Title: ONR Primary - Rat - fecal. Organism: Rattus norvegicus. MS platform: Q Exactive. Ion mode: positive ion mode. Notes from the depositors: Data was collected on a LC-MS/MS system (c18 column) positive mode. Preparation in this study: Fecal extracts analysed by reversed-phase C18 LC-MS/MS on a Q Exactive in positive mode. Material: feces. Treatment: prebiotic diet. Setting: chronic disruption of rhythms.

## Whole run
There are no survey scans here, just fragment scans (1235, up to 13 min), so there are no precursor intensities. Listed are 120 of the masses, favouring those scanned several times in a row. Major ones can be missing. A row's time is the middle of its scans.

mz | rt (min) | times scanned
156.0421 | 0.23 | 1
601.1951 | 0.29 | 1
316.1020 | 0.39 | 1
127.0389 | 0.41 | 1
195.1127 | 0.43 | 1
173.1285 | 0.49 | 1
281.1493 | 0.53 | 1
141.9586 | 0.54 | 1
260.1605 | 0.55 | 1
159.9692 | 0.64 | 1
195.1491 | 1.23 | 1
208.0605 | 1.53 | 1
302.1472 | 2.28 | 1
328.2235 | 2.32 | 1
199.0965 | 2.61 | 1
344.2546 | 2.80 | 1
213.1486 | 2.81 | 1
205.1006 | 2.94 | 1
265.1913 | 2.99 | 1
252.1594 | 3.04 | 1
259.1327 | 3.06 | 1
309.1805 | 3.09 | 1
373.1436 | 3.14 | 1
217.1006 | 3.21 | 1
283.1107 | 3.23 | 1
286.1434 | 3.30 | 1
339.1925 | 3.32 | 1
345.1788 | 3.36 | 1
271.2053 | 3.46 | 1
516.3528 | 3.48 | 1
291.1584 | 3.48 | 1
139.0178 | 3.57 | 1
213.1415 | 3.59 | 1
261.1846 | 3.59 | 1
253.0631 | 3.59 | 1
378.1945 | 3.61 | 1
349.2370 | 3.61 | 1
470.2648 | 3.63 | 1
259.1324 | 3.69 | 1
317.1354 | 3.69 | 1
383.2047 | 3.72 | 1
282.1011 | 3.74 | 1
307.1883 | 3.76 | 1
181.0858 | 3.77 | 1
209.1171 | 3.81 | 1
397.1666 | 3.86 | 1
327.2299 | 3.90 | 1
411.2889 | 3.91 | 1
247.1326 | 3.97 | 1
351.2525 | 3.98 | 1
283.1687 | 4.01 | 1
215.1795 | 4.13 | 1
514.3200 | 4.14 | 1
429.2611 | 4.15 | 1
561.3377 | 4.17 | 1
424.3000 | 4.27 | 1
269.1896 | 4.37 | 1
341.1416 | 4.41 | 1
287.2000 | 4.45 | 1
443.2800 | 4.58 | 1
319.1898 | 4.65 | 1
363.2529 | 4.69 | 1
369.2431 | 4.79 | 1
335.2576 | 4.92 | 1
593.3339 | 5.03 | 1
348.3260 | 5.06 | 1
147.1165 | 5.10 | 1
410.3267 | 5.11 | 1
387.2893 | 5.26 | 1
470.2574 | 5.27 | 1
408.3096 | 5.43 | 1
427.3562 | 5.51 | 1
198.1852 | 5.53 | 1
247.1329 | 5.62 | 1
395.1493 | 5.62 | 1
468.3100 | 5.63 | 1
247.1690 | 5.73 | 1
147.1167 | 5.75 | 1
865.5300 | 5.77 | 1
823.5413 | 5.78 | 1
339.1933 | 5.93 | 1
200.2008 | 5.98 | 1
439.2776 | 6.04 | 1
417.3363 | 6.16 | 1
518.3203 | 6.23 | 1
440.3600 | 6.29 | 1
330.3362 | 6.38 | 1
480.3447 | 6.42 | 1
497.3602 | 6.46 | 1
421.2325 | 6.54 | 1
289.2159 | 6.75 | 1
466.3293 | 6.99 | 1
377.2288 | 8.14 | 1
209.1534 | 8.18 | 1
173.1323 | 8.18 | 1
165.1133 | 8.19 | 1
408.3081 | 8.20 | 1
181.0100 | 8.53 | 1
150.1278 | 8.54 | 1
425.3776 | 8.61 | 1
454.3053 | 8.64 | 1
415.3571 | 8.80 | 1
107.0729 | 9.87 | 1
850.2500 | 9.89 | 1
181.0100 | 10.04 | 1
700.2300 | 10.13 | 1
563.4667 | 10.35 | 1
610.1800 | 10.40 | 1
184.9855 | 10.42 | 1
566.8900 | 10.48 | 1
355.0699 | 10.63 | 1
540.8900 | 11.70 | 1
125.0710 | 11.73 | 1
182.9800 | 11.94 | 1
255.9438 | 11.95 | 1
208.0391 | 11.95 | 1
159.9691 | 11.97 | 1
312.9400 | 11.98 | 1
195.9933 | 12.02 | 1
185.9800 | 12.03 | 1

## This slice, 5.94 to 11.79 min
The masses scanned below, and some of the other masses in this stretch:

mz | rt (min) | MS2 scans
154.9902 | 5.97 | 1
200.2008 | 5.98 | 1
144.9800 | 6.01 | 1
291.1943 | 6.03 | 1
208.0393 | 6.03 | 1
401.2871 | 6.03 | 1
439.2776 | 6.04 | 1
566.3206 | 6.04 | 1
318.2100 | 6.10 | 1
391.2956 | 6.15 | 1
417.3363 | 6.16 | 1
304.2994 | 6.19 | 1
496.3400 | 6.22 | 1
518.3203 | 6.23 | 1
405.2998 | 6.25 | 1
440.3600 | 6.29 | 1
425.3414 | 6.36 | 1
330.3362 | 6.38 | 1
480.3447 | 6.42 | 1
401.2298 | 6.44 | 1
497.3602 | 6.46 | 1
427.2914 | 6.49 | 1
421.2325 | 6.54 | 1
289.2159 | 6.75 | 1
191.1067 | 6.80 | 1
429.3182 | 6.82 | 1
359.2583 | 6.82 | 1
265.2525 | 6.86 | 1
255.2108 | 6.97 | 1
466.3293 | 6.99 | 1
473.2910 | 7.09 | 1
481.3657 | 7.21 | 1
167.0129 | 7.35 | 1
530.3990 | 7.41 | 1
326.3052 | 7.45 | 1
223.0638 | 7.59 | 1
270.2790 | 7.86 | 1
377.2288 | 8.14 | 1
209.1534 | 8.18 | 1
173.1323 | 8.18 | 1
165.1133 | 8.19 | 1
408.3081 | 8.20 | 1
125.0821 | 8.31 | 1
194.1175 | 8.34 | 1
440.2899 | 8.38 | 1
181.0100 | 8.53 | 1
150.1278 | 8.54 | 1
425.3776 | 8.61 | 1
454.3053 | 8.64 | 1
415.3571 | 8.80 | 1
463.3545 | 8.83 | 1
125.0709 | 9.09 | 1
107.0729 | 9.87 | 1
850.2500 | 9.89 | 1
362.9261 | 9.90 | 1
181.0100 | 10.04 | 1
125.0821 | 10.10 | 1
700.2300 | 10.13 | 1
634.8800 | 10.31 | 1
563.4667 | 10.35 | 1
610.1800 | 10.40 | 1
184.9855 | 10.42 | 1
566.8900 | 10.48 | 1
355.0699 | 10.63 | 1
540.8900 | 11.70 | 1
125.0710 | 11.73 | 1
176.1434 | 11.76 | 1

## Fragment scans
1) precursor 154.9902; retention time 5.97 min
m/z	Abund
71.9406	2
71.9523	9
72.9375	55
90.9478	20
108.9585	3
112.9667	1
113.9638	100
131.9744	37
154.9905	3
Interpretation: Likely inorganic or metal-containing ion.

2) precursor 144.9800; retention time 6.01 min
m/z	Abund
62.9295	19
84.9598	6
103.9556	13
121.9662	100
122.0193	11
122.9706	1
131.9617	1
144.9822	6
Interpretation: Likely inorganic or metal-containing ion.

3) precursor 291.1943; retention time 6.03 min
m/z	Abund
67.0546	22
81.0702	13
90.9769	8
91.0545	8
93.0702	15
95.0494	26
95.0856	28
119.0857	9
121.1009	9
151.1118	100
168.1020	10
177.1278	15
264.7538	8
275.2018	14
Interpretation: Ion formula probably C18H27O3+. A better scan would help confirm this.
Peaks:
- 177.1278 C12H17O+ loss of C6H10O2
- 151.1118 C10H15O+ loss of C8H12O2
- 121.1009 C9H13+ loss of C9H14O3
- 119.0857 C9H11+ loss of C9H16O3
- 95.0856 C7H11+ loss of C11H16O3
- 95.0494 C6H7O+ loss of C12H20O2
- 93.0702 C7H9+ loss of C11H18O3
- 91.0545 C7H7+
- 81.0702 C6H9+
- 67.0546 C5H7+

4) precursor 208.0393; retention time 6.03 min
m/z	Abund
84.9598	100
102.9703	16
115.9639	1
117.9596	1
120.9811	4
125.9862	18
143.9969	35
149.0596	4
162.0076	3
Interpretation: Probably not a sample metabolite as such: calcium adduct ion, CaC7H10N3O2+.

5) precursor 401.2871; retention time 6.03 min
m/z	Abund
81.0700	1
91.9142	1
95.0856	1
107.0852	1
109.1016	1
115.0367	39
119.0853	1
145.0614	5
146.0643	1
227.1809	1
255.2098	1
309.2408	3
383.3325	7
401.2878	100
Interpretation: Likely formula C20H42O6 ([M+Na]+, ion C20H42NaO6+).
Peaks:
- 401.2878 precursor
- 309.2408 C17H34NaO3+ loss of C3H8O3
- 115.0367 C3H8NaO3+

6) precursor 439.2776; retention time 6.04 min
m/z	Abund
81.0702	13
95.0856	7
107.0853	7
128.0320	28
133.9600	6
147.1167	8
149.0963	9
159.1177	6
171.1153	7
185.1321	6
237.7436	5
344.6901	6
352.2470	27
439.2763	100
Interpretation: Ion formula probably C21H40N2NaO6+.
Peaks:
- 439.2763 precursor
- 185.1321 C14H17+
- 159.1177 C12H15+
- 149.0963 C10H13O+
- 147.1167 C11H15+
- 128.0320 C3H7NNaO3+
- 107.0853 C8H11+
- 95.0856 C7H11+
- 81.0702 C6H9+

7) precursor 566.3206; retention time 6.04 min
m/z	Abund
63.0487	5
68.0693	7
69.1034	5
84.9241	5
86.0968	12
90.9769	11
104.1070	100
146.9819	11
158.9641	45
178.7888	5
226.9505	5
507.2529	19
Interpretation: A weak lead: LPC 20:4, C28H50NO7P, [M+Na]+. Another ion of the same compound would help confirm this.
Peaks:
- 146.9819 C2H5NaO4P+
- 104.1070 C5H14NO+
- 86.0968 C5H12N+

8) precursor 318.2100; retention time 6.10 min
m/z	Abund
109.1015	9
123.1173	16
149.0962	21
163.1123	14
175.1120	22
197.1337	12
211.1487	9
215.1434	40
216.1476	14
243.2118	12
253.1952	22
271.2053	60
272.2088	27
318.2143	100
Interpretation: Fragments with one fitting formula: 123.1173 C9H15+, 109.1015 C8H13+.

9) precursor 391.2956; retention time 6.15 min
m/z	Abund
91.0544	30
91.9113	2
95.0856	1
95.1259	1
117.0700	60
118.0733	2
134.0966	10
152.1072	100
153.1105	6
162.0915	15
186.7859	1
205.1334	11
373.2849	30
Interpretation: Likely formula C23H38N2O3 ([M+H]+, ion C23H39N2O3+). Class: Carboxylic acids and derivatives.
Peaks:
- 373.2849 C23H37N2O2+ loss of H2O
- 205.1334 C12H17N2O+ loss of C11H22O2
- 162.0915 C10H12NO+
- 152.1072 C9H14NO+
- 134.0966 C9H12N+
- 117.0700 C9H9+
- 91.0544 C7H7+
Possible structures for C23H38N2O3 [M+H]+ (probability):
- CCCCCCCCCCC(=O)NC(C)C(=O)NC(CO)Cc1ccccc1 (in silico): 16%
- something else: 84%

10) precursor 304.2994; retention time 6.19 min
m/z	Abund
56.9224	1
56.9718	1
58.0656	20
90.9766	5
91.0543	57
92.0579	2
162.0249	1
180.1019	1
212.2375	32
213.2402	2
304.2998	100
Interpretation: Likely Benzododecinium, CCCCCCCCCCCC[N+](C)(C)Cc1ccccc1 or a close isomer (C21H38N, [M]+). Class: Benzene and substituted derivatives.
Peaks:
- 304.2998 precursor
- 212.2375 C14H30N+ loss of C7H8
- 91.0543 C7H7+
- 58.0656 C3H8N+

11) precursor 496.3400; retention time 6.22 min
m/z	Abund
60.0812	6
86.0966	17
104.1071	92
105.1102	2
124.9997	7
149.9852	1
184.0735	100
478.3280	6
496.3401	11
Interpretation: Fragments are those of a lysophosphatidylcholine. Mass fits LPC 16:0, C24H50NO7P, as [M+H]+. Branching and the place of the chain on the backbone are not determined.
Peaks:
- 496.3401 precursor
- 478.3280 C24H49NO6P+ loss of H2O
- 184.0735 C5H15NO4P+
- 124.9997 C2H6O4P+
- 104.1071 C5H14NO+
- 86.0966 C5H12N+
- 60.0812 C3H10N+

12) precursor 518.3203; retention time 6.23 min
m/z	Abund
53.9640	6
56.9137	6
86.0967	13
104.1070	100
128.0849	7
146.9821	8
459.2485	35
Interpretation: Comes out with scan 11, and together they fit one molecule, C24H50NO7P, as [M+H]+ there and [M+Na]+ here. Likely the lipid LPC 16:0 (C24H50NO7P, [M+Na]+).
Peaks:
- 459.2485 C21H41NaO7P+ loss of C3H9N
- 146.9821 C2H5NaO4P+
- 104.1070 C5H14NO+
- 86.0967 C5H12N+

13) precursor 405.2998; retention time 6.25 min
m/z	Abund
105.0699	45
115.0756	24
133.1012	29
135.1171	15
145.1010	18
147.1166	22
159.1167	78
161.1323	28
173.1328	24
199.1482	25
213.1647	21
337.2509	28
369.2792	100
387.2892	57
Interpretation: C25H40O4, [M+H]+: COC(=O)CCC(C)C1CCC2C3CC(=O)C4CC(O)CCC4(C)C3CCC12C or an isomer (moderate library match). (Lipids and lipid-like molecules > Steroids and steroid derivatives).
Peaks:
- 387.2892 C25H39O3+ loss of H2O
- 369.2792 C25H37O2+ loss of 2 H2O
- 213.1647 C16H21+ loss of C9H20O4
- 199.1482 C15H19+
- 173.1328 C13H17+
- 161.1323 C12H17+
- 159.1167 C12H15+
- 147.1166 C11H15+
- 145.1010 C11H13+
- 135.1171 C10H15+
- 133.1012 C10H13+
- 115.0756 C6H11O2+
- 105.0699 C8H9+

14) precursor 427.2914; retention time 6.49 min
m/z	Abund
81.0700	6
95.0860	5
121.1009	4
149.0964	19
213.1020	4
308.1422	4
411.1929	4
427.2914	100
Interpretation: Candidate ion formulas, none certain: C21H39N4O5+, score 0.42. Fragments with one fitting formula: 149.0964 C10H13O+, 121.1009 C9H13+, 95.0860 C7H11+, 81.0700 C6H9+.

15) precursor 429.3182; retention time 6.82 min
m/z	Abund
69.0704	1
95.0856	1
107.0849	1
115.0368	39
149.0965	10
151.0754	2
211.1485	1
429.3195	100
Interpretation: Likely formula C22H46O6 ([M+Na]+, ion C22H46NaO6+).
Peaks:
- 429.3195 precursor
- 151.0754 C9H11O2+
- 149.0965 C10H13O+
- 115.0368 C3H8NaO3+

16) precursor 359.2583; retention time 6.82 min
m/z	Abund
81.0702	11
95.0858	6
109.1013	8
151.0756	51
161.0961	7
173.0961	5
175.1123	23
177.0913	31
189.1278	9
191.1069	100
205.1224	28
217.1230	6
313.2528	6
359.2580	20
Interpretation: Composition C23H35O3+; not identified further.
Peaks:
- 359.2580 precursor
- 313.2528 C22H33O+ loss of CH2O2
- 217.1230 C14H17O2+ loss of C9H18O
- 205.1224 C13H17O2+ loss of C10H18O
- 191.1069 C12H15O2+ loss of C11H20O
- 189.1278 C13H17O+ loss of C10H18O2
- 177.0913 C11H13O2+ loss of C12H22O
- 175.1123 C12H15O+ loss of C11H20O2
- 173.0961 C12H13O+ loss of C11H22O2
- 161.0961 C11H13O+ loss of C12H22O2
- 151.0756 C9H11O2+
- 109.1013 C8H13+
- 95.0858 C7H11+
- 81.0702 C6H9+

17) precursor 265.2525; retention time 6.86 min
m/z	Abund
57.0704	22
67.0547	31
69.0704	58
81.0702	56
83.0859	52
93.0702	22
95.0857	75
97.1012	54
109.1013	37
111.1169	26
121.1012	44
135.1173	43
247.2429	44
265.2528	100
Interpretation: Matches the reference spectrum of FA 18:1: C18H34O2, ion [M+H-H2O]+. Compound class: fatty acid.
Peaks:
- 265.2528 precursor
- 247.2429 C18H31+ loss of H2O
- 135.1173 C10H15+ loss of C8H18O
- 121.1012 C9H13+ loss of C9H20O
- 111.1169 C8H15+ loss of C10H18O
- 109.1013 C8H13+ loss of C10H20O
- 97.1012 C7H13+ loss of C11H20O
- 95.0857 C7H11+ loss of C11H22O
- 93.0702 C7H9+ loss of C11H24O
- 83.0859 C6H11+ loss of C12H22O
- 81.0702 C6H9+ loss of C12H24O
- 69.0704 C5H9+ loss of C13H24O
- 67.0547 C5H7+ loss of C13H26O
- 57.0704 C4H9+

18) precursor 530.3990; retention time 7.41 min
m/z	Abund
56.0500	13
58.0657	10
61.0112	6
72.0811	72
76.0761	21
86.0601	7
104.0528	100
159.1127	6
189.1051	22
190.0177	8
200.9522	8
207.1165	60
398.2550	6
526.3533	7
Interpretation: Likely formula C28H55N3O4S ([M+H]+, ion C28H56N3O4S+). Class: Carboxylic acids and derivatives.
Peaks:
- 190.0177 C6H8NO4S+
- 189.1051 C8H17N2OS+
- 159.1127 C7H15N2O2+
- 104.0528 C4H10NS+
- 86.0601 C4H8NO+
- 76.0761 C3H10NO+
- 72.0811 C4H10N+
- 61.0112 C2H5S+
- 58.0657 C3H8N+
- 56.0500 C3H6N+

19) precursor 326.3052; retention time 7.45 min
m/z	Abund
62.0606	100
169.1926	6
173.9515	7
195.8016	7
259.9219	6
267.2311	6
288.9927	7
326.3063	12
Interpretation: Level 3: NAE 18:1 | C20H39NO2 | [M+H]+.
Peaks:
- 326.3063 precursor
- 267.2311 C17H31O2+ loss of C3H9N
- 62.0606 C2H8NO+

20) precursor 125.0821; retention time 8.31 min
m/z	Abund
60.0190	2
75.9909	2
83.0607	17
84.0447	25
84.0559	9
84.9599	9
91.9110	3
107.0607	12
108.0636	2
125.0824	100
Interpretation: Ion formula probably C5H9N4+.

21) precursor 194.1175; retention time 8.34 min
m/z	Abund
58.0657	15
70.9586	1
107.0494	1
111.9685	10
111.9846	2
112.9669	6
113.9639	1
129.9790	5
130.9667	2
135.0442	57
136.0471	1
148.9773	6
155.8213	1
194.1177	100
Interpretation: Likely formula C11H16NO2 ([M]+, ion C11H16NO2+).
Peaks:
- 194.1177 precursor
- 135.0442 C8H7O2+ loss of C3H9N
- 58.0657 C3H8N+ loss of C8H8O2
Possible structures for C11H16NO2 [M]+ (probability):
- (4-carboxyphenyl)methyl-trimethylazanium, C[N+](C)(C)Cc1ccc(C(=O)O)cc1: 53%
- something else: 47%

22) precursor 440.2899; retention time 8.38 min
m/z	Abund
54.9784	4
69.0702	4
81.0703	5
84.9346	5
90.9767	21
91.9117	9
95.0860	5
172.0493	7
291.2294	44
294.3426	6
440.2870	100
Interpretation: Fragments with one fitting formula: 95.0860 C7H11+, 81.0703 C6H9+, 69.0702 C5H9+.

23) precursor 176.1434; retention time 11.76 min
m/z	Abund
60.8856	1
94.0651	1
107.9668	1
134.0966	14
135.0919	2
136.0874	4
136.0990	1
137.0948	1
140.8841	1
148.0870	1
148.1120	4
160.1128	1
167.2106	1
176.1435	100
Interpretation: Composition C12H18N+; not identified further.
Peaks:
- 176.1435 precursor
- 160.1128 C11H14N+ loss of CH4
- 148.1120 C10H14N+ loss of C2H4
- 134.0966 C9H12N+ loss of C3H6
- 94.0651 C6H8N+ loss of C6H10

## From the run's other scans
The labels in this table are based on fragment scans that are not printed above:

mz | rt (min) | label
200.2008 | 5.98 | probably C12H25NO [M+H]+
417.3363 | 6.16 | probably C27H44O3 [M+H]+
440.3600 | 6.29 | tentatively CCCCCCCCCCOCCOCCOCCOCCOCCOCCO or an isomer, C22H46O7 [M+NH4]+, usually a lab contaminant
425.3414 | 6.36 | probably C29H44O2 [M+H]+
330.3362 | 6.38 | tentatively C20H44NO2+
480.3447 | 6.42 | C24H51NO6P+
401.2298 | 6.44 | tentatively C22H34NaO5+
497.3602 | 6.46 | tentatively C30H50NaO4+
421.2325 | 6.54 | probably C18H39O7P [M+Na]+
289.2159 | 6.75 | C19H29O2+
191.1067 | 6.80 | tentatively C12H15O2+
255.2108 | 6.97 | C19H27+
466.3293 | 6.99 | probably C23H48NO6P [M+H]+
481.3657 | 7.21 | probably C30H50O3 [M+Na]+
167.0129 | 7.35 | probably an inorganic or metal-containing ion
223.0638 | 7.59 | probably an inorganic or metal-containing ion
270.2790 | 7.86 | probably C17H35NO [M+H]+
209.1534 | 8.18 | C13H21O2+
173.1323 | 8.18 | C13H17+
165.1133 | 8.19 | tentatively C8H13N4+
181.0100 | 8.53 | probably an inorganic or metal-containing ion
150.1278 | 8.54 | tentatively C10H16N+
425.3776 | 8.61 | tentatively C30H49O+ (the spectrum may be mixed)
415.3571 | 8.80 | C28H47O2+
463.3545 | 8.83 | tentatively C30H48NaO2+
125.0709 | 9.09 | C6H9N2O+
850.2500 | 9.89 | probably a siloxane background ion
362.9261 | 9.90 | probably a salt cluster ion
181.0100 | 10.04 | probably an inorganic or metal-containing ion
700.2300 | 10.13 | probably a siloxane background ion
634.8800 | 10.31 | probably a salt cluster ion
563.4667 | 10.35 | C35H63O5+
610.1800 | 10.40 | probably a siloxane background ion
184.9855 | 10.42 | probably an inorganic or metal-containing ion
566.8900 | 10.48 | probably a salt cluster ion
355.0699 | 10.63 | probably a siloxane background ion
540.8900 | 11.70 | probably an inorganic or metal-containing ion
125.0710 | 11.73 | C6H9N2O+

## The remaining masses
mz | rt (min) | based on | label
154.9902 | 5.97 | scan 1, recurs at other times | probably an inorganic or metal-containing ion (perhaps background, or a peak's tail)
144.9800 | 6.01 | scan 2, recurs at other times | probably an inorganic or metal-containing ion (perhaps background, or a peak's tail)
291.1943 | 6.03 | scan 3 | tentatively C18H27O3+
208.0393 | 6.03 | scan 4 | probably a calcium adduct ion
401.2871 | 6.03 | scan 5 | probably C20H42O6 [M+Na]+
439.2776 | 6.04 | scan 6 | tentatively C21H40N2NaO6+
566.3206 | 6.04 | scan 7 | tentatively LPC 20:4, C28H50NO7P [M+Na]+
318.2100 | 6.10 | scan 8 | unknown
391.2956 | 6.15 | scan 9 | probably C23H38N2O3 [M+H]+
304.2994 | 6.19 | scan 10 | likely Benzododecinium or an isomer, C21H38N [M]+, usually a lab contaminant
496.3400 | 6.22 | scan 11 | LPC 16:0, C24H50NO7P [M+H]+
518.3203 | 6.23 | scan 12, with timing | probably [M+Na]+ of the molecule that gives 496.3400 (LPC 16:0)
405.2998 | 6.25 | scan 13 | tentatively COC(=O)CCC(C)C1CCC2C3CC(=O)C4CC(O)CCC4(C)C3CCC12C or an isomer, C25H40O4 [M+H]+
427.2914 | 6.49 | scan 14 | unknown
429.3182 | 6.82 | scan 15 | probably C22H46O6 [M+Na]+
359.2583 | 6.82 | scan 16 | C23H35O3+
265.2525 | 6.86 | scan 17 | putatively FA 18:1, C18H34O2 [M+H-H2O]+
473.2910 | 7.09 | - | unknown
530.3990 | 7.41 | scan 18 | probably C28H55N3O4S [M+H]+
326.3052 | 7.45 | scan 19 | NAE 18:1, C20H39NO2 [M+H]+
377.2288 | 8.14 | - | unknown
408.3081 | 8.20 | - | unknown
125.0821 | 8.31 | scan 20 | tentatively C5H9N4+
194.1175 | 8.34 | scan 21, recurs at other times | probably C11H16NO2 [M]+ (perhaps background, or a peak's tail)
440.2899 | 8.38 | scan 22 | unknown
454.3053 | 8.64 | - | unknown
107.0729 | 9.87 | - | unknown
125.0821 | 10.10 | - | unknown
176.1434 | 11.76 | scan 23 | C12H18N+

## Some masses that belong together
- At 6.22 min, 2 masses probably come from one molecule, LPC 16:0 (C24H50NO7P): 496.3400 [M+H]+ and 518.3203 [M+Na]+.